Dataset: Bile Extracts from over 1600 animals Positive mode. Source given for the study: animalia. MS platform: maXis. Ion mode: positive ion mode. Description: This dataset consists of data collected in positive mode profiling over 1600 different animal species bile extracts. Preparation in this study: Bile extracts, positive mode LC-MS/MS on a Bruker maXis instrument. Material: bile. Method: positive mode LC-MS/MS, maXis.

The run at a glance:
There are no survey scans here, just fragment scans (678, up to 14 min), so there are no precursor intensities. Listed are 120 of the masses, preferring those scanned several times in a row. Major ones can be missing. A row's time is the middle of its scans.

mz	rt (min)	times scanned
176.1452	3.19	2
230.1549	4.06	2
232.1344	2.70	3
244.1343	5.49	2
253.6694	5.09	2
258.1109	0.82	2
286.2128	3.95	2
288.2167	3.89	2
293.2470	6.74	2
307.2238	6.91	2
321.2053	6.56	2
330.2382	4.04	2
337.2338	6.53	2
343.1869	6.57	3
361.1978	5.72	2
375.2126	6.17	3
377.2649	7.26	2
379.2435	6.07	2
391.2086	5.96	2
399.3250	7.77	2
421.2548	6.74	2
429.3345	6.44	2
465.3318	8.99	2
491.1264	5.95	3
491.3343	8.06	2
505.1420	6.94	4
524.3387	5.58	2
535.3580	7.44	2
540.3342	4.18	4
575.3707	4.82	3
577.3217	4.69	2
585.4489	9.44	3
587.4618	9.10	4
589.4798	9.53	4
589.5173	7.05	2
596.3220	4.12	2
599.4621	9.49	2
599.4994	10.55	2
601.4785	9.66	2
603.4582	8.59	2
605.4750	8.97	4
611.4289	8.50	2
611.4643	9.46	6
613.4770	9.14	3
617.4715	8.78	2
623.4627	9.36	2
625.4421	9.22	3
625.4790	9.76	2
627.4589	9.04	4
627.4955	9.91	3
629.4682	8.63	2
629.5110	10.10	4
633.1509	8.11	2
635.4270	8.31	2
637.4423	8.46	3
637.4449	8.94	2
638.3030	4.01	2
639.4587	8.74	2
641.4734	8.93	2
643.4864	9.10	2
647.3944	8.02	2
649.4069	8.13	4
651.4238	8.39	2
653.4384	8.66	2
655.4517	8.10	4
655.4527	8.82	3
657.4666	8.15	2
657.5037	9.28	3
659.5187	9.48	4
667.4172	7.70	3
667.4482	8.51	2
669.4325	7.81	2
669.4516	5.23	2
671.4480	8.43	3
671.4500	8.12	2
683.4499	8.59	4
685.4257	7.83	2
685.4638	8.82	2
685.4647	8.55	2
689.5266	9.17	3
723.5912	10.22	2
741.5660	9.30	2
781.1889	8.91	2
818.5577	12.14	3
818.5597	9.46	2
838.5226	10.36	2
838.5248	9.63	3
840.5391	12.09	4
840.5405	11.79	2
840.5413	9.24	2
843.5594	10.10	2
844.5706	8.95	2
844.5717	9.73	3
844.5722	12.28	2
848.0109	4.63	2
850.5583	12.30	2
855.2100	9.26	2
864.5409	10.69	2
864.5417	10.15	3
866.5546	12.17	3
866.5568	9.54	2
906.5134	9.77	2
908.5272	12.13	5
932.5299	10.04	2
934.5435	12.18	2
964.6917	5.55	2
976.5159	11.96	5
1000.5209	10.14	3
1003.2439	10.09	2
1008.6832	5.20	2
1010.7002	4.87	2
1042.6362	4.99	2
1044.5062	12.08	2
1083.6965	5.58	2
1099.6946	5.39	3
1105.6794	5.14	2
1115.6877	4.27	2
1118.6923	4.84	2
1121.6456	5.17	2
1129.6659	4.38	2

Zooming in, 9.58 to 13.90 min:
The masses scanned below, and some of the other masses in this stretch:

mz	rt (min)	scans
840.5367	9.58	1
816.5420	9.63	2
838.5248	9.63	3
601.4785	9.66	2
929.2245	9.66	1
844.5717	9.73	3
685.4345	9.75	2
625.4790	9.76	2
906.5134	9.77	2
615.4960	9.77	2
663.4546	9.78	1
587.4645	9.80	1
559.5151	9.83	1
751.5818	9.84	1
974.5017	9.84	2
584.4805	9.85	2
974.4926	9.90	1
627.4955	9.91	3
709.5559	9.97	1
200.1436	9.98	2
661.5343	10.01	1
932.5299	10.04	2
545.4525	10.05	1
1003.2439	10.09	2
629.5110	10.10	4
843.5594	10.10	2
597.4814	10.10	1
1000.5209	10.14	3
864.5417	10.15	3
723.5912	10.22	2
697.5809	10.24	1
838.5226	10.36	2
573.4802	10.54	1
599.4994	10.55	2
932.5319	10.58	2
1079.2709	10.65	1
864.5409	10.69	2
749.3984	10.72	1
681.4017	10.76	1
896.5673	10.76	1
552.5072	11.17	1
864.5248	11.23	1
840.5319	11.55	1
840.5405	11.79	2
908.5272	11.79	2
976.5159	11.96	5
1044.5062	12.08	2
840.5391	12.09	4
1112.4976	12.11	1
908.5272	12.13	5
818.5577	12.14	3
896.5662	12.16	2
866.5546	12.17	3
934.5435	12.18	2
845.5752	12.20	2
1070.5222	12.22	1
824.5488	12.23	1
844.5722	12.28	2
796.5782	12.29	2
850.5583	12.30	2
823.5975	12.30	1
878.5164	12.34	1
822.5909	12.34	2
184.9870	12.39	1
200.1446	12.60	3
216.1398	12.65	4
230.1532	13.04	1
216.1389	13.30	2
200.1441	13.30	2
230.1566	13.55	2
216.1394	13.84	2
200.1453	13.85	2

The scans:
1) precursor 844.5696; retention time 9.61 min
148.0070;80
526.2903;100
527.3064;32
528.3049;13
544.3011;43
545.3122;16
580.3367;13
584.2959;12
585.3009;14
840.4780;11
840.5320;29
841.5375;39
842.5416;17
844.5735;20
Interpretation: Best ion formula, uncertain: C50H79NNaO8+. This ion alone may not settle the call.

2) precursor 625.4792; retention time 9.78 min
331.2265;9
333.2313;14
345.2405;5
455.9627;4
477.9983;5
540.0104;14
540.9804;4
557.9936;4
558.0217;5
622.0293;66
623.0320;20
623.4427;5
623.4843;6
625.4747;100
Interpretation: Best ion formula, uncertain: C38H66NaO5+. This ion alone may not settle the call. Some main peaks are unassigned, so the spectrum may be mixed.

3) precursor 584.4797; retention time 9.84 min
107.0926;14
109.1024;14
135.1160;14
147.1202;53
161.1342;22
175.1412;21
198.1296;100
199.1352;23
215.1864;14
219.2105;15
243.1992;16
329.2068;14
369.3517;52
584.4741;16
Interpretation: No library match. No confident formula. By mass alone: 109.1024 C8H13+.

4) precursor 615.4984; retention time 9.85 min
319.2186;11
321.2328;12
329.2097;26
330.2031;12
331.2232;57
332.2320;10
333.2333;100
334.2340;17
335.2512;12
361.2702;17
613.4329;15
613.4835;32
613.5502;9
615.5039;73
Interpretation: Best ion formula, uncertain: C39H67O5+. This scan alone may not settle the call.

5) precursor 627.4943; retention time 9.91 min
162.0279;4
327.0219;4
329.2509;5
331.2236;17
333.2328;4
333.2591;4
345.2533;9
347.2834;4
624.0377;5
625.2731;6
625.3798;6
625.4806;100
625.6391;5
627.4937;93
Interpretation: Composition C38H68NaO5+; not identified further. This scan alone may not settle the call.

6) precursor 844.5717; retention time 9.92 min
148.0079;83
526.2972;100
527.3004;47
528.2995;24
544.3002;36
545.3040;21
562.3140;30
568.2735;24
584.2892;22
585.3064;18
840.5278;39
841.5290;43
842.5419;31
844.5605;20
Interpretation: Best ion formula, uncertain: C47H84NNaO8P+.

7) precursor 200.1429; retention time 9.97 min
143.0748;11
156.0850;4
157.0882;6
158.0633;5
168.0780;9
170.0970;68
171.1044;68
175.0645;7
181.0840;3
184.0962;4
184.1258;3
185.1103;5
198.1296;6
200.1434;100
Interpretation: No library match. Candidate ion formulas, none certain: C14H18N+, score 0.85. The first would be C14H17N as [M+H]+. By mass alone: 170.0970 C12H12N+.

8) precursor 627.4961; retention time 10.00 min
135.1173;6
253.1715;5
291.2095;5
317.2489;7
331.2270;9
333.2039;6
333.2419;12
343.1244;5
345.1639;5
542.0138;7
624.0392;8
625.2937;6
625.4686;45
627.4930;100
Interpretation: Composition C38H68NaO5+; not identified further. This scan alone may not settle the call.

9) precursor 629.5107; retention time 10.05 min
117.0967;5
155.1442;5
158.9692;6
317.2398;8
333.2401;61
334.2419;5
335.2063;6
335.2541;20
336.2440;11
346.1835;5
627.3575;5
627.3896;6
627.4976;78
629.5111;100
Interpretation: Best ion formula, uncertain: C38H70NaO5+. This scan alone may not settle the call.

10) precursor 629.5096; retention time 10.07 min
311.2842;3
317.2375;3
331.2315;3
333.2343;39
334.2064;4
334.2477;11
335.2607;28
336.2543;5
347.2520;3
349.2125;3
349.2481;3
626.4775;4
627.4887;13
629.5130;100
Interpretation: Best ion formula, uncertain: C38H70NaO5+. This scan alone may not settle the call.

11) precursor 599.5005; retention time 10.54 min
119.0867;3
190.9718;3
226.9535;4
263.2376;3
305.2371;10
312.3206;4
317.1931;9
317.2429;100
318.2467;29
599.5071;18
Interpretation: Likely formula C37H68O4 ([M+Na]+, ion C37H68NaO4+). Confidence 0.89.
Structure candidates for C37H68O4 [M+Na]+, most likely first: 8-[(Z)-octadec-9-enoyl]oxynonadec-9-enoic acid, CCCCCCCCC=CCCCCCCCC(=O)OC(C=CCCCCCCCCC)CCCCCCC(=O)O: 20%; methyl (Z,12R)-12-[(Z)-octadec-9-enoyl]oxyoctadec-9-enoate, CCCCCCCCC=CCCCCCCCC(=O)OC(CC=CCCCCCCCC(=O)OC)CCCCCC: 9%; 9-[(9Z,12Z)-nonadeca-9,12-dienoyl]oxyoctadecanoic acid, CCCCCCC=CCC=CCCCCCCCC(=O)OC(CCCCCCCCC)CCCCCCCC(=O)O: 5%; not listed: 66%
Annotated peaks: 317.2429 C19H34NaO2+; 599.5071 precursor

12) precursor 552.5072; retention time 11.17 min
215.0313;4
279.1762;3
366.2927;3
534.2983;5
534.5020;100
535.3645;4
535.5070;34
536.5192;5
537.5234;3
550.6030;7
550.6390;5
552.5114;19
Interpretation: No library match. Candidate ion formulas, none certain: C38H66NO+, score 0.39.

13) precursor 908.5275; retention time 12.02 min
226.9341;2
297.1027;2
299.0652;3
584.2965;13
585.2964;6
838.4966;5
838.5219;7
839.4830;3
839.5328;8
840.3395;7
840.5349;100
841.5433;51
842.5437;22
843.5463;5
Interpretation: Best ion formula, uncertain: C47H81NaO13P+. What was isolated is the M+1 isotope of that ion.

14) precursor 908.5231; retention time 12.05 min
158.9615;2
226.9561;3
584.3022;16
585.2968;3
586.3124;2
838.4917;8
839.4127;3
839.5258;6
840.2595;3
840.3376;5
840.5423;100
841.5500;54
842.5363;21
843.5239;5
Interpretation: Tentatively the lipid PI 38:5 (C47H81O13P, [M+Na]+). What was isolated is the M+1 isotope of that ion. Confidence 0.65.

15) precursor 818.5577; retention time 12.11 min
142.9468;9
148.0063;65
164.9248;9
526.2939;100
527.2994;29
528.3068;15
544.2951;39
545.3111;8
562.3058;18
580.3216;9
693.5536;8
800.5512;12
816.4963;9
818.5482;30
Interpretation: Best ion formula, uncertain: C45H82NNaO8P+.
Annotated peaks: 544.2951 C25H48NNaO8P+; 800.5512 C45H80NNaO7P+

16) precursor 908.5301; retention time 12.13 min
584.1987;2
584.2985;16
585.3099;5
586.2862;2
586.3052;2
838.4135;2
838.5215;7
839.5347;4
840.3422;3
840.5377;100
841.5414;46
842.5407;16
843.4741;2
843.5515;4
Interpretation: Best ion formula, uncertain: C47H81NaO13P+. What was isolated is the M+1 isotope of that ion.

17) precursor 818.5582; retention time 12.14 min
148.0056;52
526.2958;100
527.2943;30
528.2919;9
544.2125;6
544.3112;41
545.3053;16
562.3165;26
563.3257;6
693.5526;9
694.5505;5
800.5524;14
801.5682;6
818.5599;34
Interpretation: Best ion formula, uncertain: C45H82NNaO8P+.
Annotated peaks: 526.2958 C27H45NO7P+; 544.3112 C29H48NNaO5P+; 800.5524 C45H80NNaO7P+; 818.5599 precursor

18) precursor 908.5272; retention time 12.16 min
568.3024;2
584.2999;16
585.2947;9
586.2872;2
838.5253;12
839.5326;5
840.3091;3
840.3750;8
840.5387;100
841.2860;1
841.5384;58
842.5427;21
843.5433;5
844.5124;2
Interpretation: Best ion formula, uncertain: C47H81NaO13P+. What was isolated is the M+1 isotope of that ion.

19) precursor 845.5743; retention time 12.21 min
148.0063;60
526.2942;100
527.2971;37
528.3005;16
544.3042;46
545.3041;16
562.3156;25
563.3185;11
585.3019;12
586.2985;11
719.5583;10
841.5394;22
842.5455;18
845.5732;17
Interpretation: Best ion formula, uncertain: C46H83N2NaO8P+. This ion alone may not settle the call. Confidence 0.72.

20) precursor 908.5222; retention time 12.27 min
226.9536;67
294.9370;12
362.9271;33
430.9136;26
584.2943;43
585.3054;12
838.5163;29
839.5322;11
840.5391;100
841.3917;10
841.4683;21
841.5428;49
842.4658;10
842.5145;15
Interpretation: Best ion formula, uncertain: C47H81NaO13P+. What was isolated is the M+1 isotope of that ion.

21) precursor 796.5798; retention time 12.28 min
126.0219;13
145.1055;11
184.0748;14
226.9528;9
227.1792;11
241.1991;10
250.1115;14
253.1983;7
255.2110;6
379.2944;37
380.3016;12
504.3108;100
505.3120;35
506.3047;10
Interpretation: Best ion formula, uncertain: C45H83NO8P+.
Annotated peaks: 227.1792 C17H23+; 255.2110 C19H27+; 379.2944 C20H44O4P+; 504.3108 C25H47NO7P+

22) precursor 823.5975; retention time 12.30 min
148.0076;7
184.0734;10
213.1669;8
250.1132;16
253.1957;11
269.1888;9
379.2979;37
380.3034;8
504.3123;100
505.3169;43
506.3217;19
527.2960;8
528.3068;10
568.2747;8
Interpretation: Best ion formula, uncertain: C46H84N2O8P+. This ion alone may not settle the call. Confidence 0.79.
Annotated peaks: 184.0734 C5H15NO4P+; 253.1957 C19H25+; 528.3068 C27H47NO7P+

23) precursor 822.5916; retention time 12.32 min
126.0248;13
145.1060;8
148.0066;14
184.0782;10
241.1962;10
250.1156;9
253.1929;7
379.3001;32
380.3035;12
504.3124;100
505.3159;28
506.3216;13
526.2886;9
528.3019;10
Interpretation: Best ion formula, uncertain: C47H85NO8P+.
Annotated peaks: 241.1962 C18H25+; 504.3124 C25H47NO7P+; 526.2886 C27H45NO7P+

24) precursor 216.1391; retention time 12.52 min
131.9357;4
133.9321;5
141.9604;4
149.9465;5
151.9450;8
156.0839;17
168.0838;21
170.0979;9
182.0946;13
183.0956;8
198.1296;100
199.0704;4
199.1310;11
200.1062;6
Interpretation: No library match. Candidate ion formulas, none certain: C11H22NOS+, score 0.50. The first would be C11H21NOS as [M+H]+. If C11H22NOS+: assigned product ions: 198.1296 C11H20NS+, 170.0979 C9H16NS+, 168.0838 C9H14NS+, 156.0839 C8H14NS+. Losses from the precursor: H2O to 198.1296.

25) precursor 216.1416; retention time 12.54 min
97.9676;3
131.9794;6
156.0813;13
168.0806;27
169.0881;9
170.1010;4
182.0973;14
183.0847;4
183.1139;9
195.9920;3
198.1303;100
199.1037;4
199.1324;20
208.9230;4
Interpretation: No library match. Candidate ion formulas, none certain: C11H22NOS+, score 0.30. Losses from the precursor: H2O to 198.1303.

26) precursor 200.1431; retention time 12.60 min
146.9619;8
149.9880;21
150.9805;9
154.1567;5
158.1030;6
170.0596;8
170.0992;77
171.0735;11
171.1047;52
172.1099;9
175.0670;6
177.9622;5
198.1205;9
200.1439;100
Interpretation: Composition C14H18N+; not identified further. This scan alone may not settle the call.

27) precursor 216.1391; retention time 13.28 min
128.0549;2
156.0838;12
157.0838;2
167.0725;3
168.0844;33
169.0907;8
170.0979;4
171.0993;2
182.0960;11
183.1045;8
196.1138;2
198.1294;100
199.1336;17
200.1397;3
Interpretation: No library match. Candidate ion formulas, none certain: C11H22NOS+, score 0.70. The first would be C11H21NOS as [M+H]+. If C11H22NOS+: fragment formulas: 198.1294 C11H20NS+, 168.0844 C9H14NS+, 156.0838 C8H14NS+. Losses from the precursor: H2O to 198.1294.

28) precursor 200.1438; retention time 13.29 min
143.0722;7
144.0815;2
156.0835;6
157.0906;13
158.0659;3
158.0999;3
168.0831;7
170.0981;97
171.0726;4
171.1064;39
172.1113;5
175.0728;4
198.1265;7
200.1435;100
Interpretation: Composition C14H18N+; not identified further. This scan alone may not settle the call. Some main peaks are unassigned, so the spectrum may be mixed.

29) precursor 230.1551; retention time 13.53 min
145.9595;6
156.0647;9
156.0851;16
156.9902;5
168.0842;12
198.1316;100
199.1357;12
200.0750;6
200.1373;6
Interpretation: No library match. Candidate ion formulas, none certain: C12H24NOS+, score 0.35.

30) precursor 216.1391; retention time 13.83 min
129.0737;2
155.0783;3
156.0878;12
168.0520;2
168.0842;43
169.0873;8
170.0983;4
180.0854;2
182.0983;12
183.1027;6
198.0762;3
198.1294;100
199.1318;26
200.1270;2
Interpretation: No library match. Candidate ion formulas, none certain: C11H22NOS+, score 0.68. The first would be C11H21NOS as [M+H]+. If C11H22NOS+: peaks explained: 198.1294 C11H20NS+, 182.0983 C10H16NS+, 168.0842 C9H14NS+. Losses from the precursor: H2O to 198.1294.

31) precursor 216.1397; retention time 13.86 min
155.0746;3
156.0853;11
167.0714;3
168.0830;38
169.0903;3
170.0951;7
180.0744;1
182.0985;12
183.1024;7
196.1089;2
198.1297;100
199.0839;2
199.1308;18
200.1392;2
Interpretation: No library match. Candidate ion formulas, none certain: C11H22NOS+, score 0.74. The first would be C11H21NOS as [M+H]+. If C11H22NOS+: assigned product ions: 198.1297 C11H20NS+, 182.0985 C10H16NS+, 168.0830 C9H14NS+, 156.0853 C8H14NS+. Losses from the precursor: H2O to 198.1297.

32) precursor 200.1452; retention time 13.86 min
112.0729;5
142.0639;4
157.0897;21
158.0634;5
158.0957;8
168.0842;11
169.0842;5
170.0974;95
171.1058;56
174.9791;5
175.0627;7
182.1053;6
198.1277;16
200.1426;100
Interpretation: Likely formula C14H17N ([M+H]+, ion C14H18N+). Confidence 0.87.
Annotated peaks: 142.0639 C10H8N+; 170.0974 C12H12N+; 200.1426 precursor

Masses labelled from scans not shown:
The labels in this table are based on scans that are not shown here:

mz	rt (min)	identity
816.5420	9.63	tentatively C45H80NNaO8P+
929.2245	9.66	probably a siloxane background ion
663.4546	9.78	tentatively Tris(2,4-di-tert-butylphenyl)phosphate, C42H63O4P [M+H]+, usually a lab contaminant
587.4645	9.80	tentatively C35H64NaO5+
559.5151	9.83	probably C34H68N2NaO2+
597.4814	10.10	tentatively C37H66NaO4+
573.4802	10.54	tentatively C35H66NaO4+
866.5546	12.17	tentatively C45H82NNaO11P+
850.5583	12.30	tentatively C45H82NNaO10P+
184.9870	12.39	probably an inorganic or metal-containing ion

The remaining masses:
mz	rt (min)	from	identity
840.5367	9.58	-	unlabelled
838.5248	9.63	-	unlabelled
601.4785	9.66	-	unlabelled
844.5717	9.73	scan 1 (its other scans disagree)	tentatively C50H79NNaO8+
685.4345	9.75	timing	probably [M+Na]+ of the molecule that gives 663.4546 (tentatively Tris(2,4-di-tert-butylphenyl)phosphate), usually a lab contaminant
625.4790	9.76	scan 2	tentatively C38H66NaO5+ (the spectrum may be mixed)
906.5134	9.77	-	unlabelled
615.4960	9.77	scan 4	tentatively C39H67O5+
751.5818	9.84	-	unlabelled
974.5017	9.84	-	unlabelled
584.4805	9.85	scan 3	unlabelled
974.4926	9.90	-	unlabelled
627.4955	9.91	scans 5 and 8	probably C38H68NaO5+
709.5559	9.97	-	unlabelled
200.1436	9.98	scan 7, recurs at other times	unlabelled (perhaps background, or a peak's tail)
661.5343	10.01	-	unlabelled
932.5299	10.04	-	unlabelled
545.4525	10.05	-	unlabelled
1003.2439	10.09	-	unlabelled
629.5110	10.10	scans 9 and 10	tentatively C38H70NaO5+
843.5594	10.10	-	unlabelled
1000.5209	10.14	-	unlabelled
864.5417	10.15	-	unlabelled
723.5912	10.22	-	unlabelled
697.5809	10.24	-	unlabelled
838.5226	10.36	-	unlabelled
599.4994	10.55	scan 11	probably C37H68O4 [M+Na]+
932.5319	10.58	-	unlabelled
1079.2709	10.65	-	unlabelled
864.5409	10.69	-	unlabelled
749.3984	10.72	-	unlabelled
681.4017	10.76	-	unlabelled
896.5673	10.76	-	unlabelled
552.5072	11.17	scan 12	unlabelled
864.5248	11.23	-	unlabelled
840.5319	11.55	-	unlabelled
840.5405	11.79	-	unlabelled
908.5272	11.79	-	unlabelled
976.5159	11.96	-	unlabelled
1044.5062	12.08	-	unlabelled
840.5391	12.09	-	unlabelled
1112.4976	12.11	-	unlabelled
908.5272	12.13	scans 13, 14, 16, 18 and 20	perhaps an isotope peak of C47H81NaO13P+
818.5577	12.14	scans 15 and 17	tentatively C45H82NNaO8P+
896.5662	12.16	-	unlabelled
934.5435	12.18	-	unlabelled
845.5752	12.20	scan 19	tentatively C46H83N2NaO8P+
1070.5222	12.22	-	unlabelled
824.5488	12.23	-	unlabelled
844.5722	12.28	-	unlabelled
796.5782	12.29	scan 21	tentatively C45H83NO8P+
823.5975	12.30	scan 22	tentatively C46H84N2O8P+
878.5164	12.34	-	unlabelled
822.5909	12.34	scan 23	tentatively C47H85NO8P+
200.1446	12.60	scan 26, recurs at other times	probably C14H18N+ (perhaps background, or a peak's tail)
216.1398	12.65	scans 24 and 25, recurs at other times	unlabelled (perhaps background, or a peak's tail)
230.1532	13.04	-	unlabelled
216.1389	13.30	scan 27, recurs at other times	unlabelled (perhaps background, or a peak's tail)
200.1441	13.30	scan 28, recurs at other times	probably C14H18N+ (the spectrum may be mixed) (perhaps background, or a peak's tail)
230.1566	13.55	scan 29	unlabelled
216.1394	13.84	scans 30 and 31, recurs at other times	unlabelled (perhaps background, or a peak's tail)
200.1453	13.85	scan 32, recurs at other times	probably C14H17N [M+H]+ (perhaps background, or a peak's tail)

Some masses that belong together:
- At 9.78 min, 2 masses probably come from one molecule, tentatively Tris(2,4-di-tert-butylphenyl)phosphate (C42H63O4P), usually a lab contaminant: 663.4546 [M+H]+ and 685.4345 [M+Na]+.